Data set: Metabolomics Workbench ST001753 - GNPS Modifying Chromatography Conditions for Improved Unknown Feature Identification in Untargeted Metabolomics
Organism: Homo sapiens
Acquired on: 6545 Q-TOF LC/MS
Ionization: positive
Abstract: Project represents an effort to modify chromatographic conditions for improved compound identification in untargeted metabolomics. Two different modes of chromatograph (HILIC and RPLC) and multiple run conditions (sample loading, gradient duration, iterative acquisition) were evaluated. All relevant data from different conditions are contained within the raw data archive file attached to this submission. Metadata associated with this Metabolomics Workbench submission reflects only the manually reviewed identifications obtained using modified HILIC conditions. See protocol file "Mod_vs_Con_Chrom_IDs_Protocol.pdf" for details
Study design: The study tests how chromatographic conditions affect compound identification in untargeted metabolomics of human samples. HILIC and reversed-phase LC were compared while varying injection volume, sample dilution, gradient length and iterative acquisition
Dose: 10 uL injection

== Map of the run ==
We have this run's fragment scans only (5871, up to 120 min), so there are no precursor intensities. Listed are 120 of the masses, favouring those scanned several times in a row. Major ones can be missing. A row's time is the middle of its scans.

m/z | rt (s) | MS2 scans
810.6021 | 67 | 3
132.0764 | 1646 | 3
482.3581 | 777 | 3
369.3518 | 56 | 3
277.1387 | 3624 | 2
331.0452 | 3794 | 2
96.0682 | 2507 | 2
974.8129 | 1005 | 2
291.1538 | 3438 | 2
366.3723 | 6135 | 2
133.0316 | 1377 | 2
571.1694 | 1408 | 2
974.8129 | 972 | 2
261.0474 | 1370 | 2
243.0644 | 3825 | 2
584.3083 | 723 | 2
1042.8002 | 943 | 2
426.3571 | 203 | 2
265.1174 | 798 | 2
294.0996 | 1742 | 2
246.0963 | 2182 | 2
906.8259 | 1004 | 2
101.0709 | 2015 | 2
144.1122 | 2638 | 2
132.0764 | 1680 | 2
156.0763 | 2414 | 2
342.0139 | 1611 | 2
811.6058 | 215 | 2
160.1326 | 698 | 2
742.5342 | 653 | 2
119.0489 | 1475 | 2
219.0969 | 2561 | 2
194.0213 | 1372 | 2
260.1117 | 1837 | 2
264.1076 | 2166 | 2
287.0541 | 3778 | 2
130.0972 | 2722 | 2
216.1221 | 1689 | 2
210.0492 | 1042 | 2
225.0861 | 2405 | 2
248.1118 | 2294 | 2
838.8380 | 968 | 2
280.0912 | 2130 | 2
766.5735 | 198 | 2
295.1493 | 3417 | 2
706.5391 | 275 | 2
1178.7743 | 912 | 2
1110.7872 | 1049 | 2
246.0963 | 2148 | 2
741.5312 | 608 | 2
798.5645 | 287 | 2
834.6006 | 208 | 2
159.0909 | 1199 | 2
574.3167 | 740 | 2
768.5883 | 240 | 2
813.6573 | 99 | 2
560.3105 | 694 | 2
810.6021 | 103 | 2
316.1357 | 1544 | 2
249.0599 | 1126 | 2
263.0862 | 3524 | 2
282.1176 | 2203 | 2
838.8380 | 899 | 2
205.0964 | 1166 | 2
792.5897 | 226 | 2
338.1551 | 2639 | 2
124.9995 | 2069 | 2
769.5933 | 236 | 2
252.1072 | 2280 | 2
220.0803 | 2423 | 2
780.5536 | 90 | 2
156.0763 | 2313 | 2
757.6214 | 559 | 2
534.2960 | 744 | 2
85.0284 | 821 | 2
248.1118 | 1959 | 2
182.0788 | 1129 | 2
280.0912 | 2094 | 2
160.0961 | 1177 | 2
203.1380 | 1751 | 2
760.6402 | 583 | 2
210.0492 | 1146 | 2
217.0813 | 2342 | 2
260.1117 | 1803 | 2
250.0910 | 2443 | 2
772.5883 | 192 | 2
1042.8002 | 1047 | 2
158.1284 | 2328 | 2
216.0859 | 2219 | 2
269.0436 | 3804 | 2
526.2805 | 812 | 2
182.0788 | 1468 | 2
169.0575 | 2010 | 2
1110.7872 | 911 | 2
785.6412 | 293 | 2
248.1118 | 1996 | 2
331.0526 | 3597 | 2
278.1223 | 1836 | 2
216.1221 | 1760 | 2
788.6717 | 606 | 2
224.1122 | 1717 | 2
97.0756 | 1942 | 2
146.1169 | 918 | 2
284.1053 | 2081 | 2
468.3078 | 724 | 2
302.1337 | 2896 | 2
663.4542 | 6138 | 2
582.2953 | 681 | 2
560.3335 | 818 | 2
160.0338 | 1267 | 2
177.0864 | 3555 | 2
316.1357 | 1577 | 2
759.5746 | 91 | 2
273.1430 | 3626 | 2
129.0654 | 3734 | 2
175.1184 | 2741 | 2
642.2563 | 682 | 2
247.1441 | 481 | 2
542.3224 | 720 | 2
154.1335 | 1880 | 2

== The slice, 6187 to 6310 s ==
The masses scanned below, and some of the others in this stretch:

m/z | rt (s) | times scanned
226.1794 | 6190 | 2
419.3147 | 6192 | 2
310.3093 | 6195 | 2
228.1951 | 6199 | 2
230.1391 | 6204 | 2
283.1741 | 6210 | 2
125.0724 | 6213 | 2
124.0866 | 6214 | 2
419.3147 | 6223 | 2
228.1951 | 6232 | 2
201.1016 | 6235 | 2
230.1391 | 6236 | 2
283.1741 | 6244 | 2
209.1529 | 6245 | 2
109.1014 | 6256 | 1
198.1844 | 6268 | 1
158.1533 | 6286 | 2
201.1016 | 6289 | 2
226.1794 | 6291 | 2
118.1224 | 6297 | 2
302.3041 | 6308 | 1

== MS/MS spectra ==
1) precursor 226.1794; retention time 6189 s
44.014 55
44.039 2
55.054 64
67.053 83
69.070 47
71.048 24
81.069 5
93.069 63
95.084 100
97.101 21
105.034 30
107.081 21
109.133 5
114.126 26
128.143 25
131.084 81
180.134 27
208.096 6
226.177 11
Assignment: Ion C13H24NO2+, likely [M+H]+ of C13H23NO2; structure open.
Peak assignments:
- 131.084 C10H11+
- 128.143 C8H18N+ (loss of C5H6O2)
- 105.034 C7H5O+
- 97.101 C7H13+
- 95.084 C7H11+
- 93.069 C7H9+
- 69.070 C5H9+
- 67.053 C5H7+
- 55.054 C4H7+
- 44.014 CH2NO+
Structure candidates for C13H23NO2 [M+H]+, most likely first:
- C#CCCC(=O)NCCCCCCCCO (in silico), p=0.05
- 2-methyl-N-(8-oxononyl)prop-2-enamide, C=C(C)C(=O)NCCCCCCCC(C)=O, p=0.04
- C=CC(=O)NC(=O)CCCCCCCCC (in silico), p=0.03
- something else, p=0.88

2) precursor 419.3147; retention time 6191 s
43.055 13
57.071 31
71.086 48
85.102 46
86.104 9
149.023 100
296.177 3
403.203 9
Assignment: Neutral formula C26H42O4 ([M+H]+); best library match Bis(3,5,5-trimethylhexyl) phthalate, SMILES CC(CCOC(=O)c1ccccc1C(=O)OCCC(C)CC(C)(C)C)CC(C)(C)C. The isomer Maxacalcitol (C=C1C(=CC=C2CCCC3(C)C2CCC3C(C)OCCC(C)(C)O)CC(O)CC1O) fits about as well.
Peak assignments:
- 149.023 C8H5O3+
- 85.102 C6H13+
- 71.086 C5H11+
- 57.071 C4H9+
- 43.055 C3H7+

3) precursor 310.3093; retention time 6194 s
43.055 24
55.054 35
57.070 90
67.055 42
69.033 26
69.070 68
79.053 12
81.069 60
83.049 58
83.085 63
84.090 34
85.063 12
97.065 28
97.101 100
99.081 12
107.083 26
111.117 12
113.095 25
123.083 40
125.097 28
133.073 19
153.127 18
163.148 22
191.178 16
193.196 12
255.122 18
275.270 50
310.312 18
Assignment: The ion is C20H40NO+.
Peak assignments:
- 310.312 C20H40NO+ (precursor)
- 193.196 C14H25+
- 163.148 C12H19+
- 153.127 C10H17O+
- 125.097 C8H13O+
- 113.095 C7H13O+
- 111.117 C8H15+
- 99.081 C6H11O+
- 97.101 C7H13+
- 97.065 C6H9O+
- 83.085 C6H11+
- 83.049 C5H7O+
- 81.069 C6H9+
- 79.053 C6H7+
- 69.070 C5H9+
- 69.033 C4H5O+
- 67.055 C5H7+
- 57.070 C4H9+
- 55.054 C4H7+
- 43.055 C3H7+

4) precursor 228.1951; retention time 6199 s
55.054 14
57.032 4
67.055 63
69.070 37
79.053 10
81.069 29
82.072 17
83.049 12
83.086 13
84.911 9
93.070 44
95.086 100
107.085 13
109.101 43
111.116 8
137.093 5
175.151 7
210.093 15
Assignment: The ion is C13H26NO2+.
Peak assignments:
- 111.116 C8H15+
- 109.101 C8H13+
- 107.085 C8H11+
- 95.086 C7H11+
- 93.070 C7H9+
- 83.086 C6H11+
- 83.049 C5H7O+
- 81.069 C6H9+
- 79.053 C6H7+
- 69.070 C5H9+
- 67.055 C5H7+
- 55.054 C4H7+

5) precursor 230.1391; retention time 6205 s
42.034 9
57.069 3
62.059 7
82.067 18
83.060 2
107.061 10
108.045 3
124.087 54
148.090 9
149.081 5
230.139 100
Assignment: The ion is C12H16N5+. Likely class: Diazines.
Peak assignments:
- 230.139 C12H16N5+ (precursor)
- 124.087 C6H10N3+
- 107.061 C6H7N2+
- 57.069 C4H9+
- 42.034 C2H4N+

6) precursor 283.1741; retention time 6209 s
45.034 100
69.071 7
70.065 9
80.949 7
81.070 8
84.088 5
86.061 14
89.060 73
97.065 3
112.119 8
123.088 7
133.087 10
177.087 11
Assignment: Hexaethylene glycol, OCCOCCOCCOCCOCCOCCO or a close isomer (C12H26O7, [M+H]+). Likely class: Organooxygen compounds.
Peak assignments:
- 89.060 C4H9O2+
- 81.070 C6H9+
- 69.071 C5H9+
- 45.034 C2H5O+
Structure candidates for C12H26O7 [M+H]+, most likely first:
- Hexaethylene glycol, OCCOCCOCCOCCOCCOCCO, p=0.47
- something else, p=0.53

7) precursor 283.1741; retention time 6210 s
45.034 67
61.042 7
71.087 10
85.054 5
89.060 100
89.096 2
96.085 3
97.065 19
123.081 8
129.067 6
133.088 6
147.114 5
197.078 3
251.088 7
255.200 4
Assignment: Hexaethylene glycol, OCCOCCOCCOCCOCCOCCO or a close isomer (C12H26O7, [M+H]+). Likely class: Organooxygen compounds.
Peak assignments:
- 123.081 C8H11O+
- 97.065 C6H9O+
- 89.060 C4H9O2+
- 45.034 C2H5O+
Structure candidates for C12H26O7 [M+H]+, most likely first:
- Hexaethylene glycol, OCCOCCOCCOCCOCCOCCO, p=0.45
- something else, p=0.55

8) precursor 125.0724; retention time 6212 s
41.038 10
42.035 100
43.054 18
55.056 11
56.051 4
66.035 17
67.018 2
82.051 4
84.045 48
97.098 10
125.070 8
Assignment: The ion is C6H9N2O+.
Peak assignments:
- 125.070 C6H9N2O+ (precursor)
- 84.045 C4H6NO+ (loss of C2H3N)
- 66.035 C4H4N+ (loss of C2H5NO)
- 43.054 C3H7+ (loss of C3H2N2O)
- 42.035 C2H4N+ (loss of C4H5NO)
- 41.038 C3H5+ (loss of C3H4N2O)

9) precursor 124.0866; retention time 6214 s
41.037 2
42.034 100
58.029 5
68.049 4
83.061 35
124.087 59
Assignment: The ion is C6H10N3+.
Peak assignments:
- 124.087 C6H10N3+ (precursor)
- 83.061 C4H7N2+ (loss of C2H3N)
- 42.034 C2H4N+ (loss of C4H6N2)

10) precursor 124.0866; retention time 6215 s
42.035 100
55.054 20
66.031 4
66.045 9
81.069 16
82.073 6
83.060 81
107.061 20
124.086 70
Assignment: The ion is C6H10N3+.
Peak assignments:
- 124.086 C6H10N3+ (precursor)
- 107.061 C6H7N2+ (loss of NH3)
- 83.060 C4H7N2+ (loss of C2H3N)
- 55.054 C4H7+ (loss of C2H3N3)
- 42.035 C2H4N+ (loss of C4H6N2)

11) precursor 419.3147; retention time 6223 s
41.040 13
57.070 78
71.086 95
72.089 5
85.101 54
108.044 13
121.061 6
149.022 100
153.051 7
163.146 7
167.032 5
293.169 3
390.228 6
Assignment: C26H42O4, seen as [M+H]+. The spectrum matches Diisononyl phthalate, CC(C)CCCCCCOC(=O)c1ccccc1C(=O)OCCCCCCC(C)C (MSI level 2). A positional isomer or stereoisomer could give the same spectrum. Compound class: Benzenoids / Benzene and substituted derivatives.
Peak assignments:
- 149.022 C8H5O3+
- 85.101 C6H13+
- 71.086 C5H11+
- 57.070 C4H9+

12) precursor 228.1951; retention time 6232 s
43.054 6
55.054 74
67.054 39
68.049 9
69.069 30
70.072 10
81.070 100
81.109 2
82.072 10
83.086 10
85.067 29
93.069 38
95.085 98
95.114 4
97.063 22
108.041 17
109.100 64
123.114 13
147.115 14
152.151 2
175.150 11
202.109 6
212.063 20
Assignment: The ion is C13H26NO2+.
Peak assignments:
- 109.100 C8H13+
- 95.085 C7H11+
- 93.069 C7H9+
- 83.086 C6H11+
- 81.070 C6H9+
- 69.069 C5H9+
- 68.049 C4H6N+
- 67.054 C5H7+
- 55.054 C4H7+
- 43.054 C3H7+

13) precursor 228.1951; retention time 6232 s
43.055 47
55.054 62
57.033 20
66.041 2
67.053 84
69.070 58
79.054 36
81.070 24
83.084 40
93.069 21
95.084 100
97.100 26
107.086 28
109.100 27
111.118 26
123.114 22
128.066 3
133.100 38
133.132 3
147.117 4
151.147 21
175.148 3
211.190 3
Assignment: The ion is C13H26NO2+. Likely class: Fatty Acyls.
Peak assignments:
- 147.117 C11H15+
- 133.100 C10H13+
- 109.100 C8H13+
- 107.086 C8H11+
- 95.084 C7H11+
- 93.069 C7H9+
- 81.070 C6H9+
- 79.054 C6H7+
- 69.070 C5H9+
- 67.053 C5H7+
- 57.033 C3H5O+
- 55.054 C4H7+
- 43.055 C3H7+

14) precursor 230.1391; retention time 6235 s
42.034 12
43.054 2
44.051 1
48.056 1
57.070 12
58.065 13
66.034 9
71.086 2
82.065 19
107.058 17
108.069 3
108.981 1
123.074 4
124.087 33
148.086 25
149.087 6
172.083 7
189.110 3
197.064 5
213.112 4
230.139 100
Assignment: The ion is C12H16N5+. Likely class: Diazines.
Peak assignments:
- 230.139 C12H16N5+ (precursor)
- 213.112 C12H13N4+ (loss of NH3)
- 148.086 C8H10N3+ (loss of C4H6N2)
- 124.087 C6H10N3+
- 82.065 C5H8N+
- 71.086 C5H11+
- 66.034 C4H4N+
- 58.065 C3H8N+
- 57.070 C4H9+
- 43.054 C3H7+
- 42.034 C2H4N+

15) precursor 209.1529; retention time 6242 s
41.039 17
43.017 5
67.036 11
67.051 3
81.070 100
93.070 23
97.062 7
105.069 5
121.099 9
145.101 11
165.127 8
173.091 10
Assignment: The ion is C13H21O2+.
Peak assignments:
- 165.127 C11H17O+ (loss of C2H4O)
- 145.101 C11H13+
- 93.070 C7H9+
- 81.070 C6H9+
- 43.017 C2H3O+
- 41.039 C3H5+

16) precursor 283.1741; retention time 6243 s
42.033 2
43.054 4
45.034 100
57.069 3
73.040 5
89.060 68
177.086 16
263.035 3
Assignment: Hexaethylene glycol, OCCOCCOCCOCCOCCOCCO or a close isomer (C12H26O7, [M+H]+). Likely class: Organooxygen compounds.
Peak assignments:
- 89.060 C4H9O2+
- 45.034 C2H5O+
- 43.054 C3H7+
Structure candidates for C12H26O7 [M+H]+, most likely first:
- Hexaethylene glycol, OCCOCCOCCOCCOCCOCCO, p=0.48
- something else, p=0.52

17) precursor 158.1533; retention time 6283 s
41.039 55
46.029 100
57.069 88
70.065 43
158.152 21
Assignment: Ion C9H20NO+, likely [M+H]+ of C9H19NO; structure open. Likely class: Carboxylic acids and derivatives.
Peak assignments:
- 70.065 C4H8N+ (loss of C5H12O)
- 57.069 C4H9+
- 46.029 CH4NO+
- 41.039 C3H5+

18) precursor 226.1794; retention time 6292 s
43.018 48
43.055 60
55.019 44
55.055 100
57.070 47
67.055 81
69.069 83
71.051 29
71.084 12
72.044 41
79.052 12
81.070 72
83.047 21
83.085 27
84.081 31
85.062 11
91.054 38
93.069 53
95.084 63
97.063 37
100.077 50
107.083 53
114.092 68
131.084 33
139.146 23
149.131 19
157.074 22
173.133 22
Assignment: Ion C13H24NO2+, likely [M+H]+ of C13H23NO2; structure open.
Peak assignments:
- 173.133 C13H17+ (loss of 2 H2O + NH3)
- 114.092 C6H12NO+
- 91.054 C7H7+
- 84.081 C5H10N+
- 83.085 C6H11+
- 81.070 C6H9+
- 72.044 C3H6NO+
- 69.069 C5H9+
- 67.055 C5H7+
- 57.070 C4H9+
- 55.055 C4H7+
- 55.019 C3H3O+
- 43.055 C3H7+
- 43.018 C2H3O+

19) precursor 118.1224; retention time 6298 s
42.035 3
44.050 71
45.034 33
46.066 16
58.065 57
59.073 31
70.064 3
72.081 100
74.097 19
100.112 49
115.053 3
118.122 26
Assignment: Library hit: N,N-Diethylethanolamine; C6H15NO; [M+H]+; CCN(CC)CCO. Isomers are not excluded. Compound class: Organic nitrogen compounds / Organonitrogen compounds.
Peak assignments:
- 118.122 C6H16NO+ (precursor)
- 100.112 C6H14N+ (loss of H2O)
- 74.097 C4H12N+ (loss of C2H4O)
- 72.081 C4H10N+ (loss of C2H6O)
- 58.065 C3H8N+ (loss of C3H8O)
- 46.066 C2H8N+ (loss of C4H8O)
- 45.034 C2H5O+ (loss of C4H11N)
- 44.050 C2H6N+ (loss of C4H10O)

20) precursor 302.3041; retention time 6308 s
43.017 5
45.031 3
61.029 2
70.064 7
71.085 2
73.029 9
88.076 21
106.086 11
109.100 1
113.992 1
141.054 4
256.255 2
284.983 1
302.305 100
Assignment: The ion is C18H40NO2+. Likely class: Fatty Acyls.
Peak assignments:
- 302.305 C18H40NO2+ (precursor)
- 73.029 C3H5O2+
- 71.085 C5H11+
- 61.029 C2H5O2+
- 43.017 C2H3O+

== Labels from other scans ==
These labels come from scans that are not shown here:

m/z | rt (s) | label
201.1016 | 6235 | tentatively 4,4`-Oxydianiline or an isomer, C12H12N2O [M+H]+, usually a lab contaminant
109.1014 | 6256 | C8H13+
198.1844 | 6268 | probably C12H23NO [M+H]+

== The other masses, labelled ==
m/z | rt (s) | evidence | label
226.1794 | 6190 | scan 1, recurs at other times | probably C13H23NO2 [M+H]+ (perhaps background, or a peak's tail)
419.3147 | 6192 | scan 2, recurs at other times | putatively Bis(3,5,5-trimethylhexyl) phthalate or an isomer, C26H42O4 [M+H]+, usually a lab contaminant (perhaps background, or a peak's tail)
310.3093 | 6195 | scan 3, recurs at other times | C20H40NO+ (perhaps background, or a peak's tail)
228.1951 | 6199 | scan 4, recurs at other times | C13H26NO2+ (perhaps background, or a peak's tail)
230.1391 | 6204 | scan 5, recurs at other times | C12H16N5+ (perhaps background, or a peak's tail)
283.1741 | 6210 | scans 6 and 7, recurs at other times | Hexaethylene glycol or an isomer, C12H26O7 [M+H]+, usually a lab contaminant (perhaps background, or a peak's tail)
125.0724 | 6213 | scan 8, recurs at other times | C6H9N2O+ (perhaps background, or a peak's tail)
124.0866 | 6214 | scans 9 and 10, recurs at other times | C6H10N3+ (perhaps background, or a peak's tail)
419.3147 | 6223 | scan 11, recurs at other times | putatively Diisononyl phthalate or an isomer, C26H42O4 [M+H]+, usually a lab contaminant (perhaps background, or a peak's tail)
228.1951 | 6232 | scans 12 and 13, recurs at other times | C13H26NO2+ (perhaps background, or a peak's tail)
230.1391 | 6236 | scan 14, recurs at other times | C12H16N5+ (perhaps background, or a peak's tail)
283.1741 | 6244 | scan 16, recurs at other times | Hexaethylene glycol or an isomer, C12H26O7 [M+H]+, usually a lab contaminant (perhaps background, or a peak's tail)
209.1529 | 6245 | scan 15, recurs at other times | C13H21O2+ (perhaps background, or a peak's tail)
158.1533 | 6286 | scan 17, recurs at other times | probably C9H19NO [M+H]+ (perhaps background, or a peak's tail)
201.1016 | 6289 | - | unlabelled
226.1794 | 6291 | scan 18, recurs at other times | probably C13H23NO2 [M+H]+ (perhaps background, or a peak's tail)
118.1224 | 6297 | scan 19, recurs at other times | putatively N,N-Diethylethanolamine, C6H15NO [M+H]+, usually a lab contaminant (perhaps background, or a peak's tail)
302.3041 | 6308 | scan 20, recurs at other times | C18H40NO2+ (perhaps background, or a peak's tail)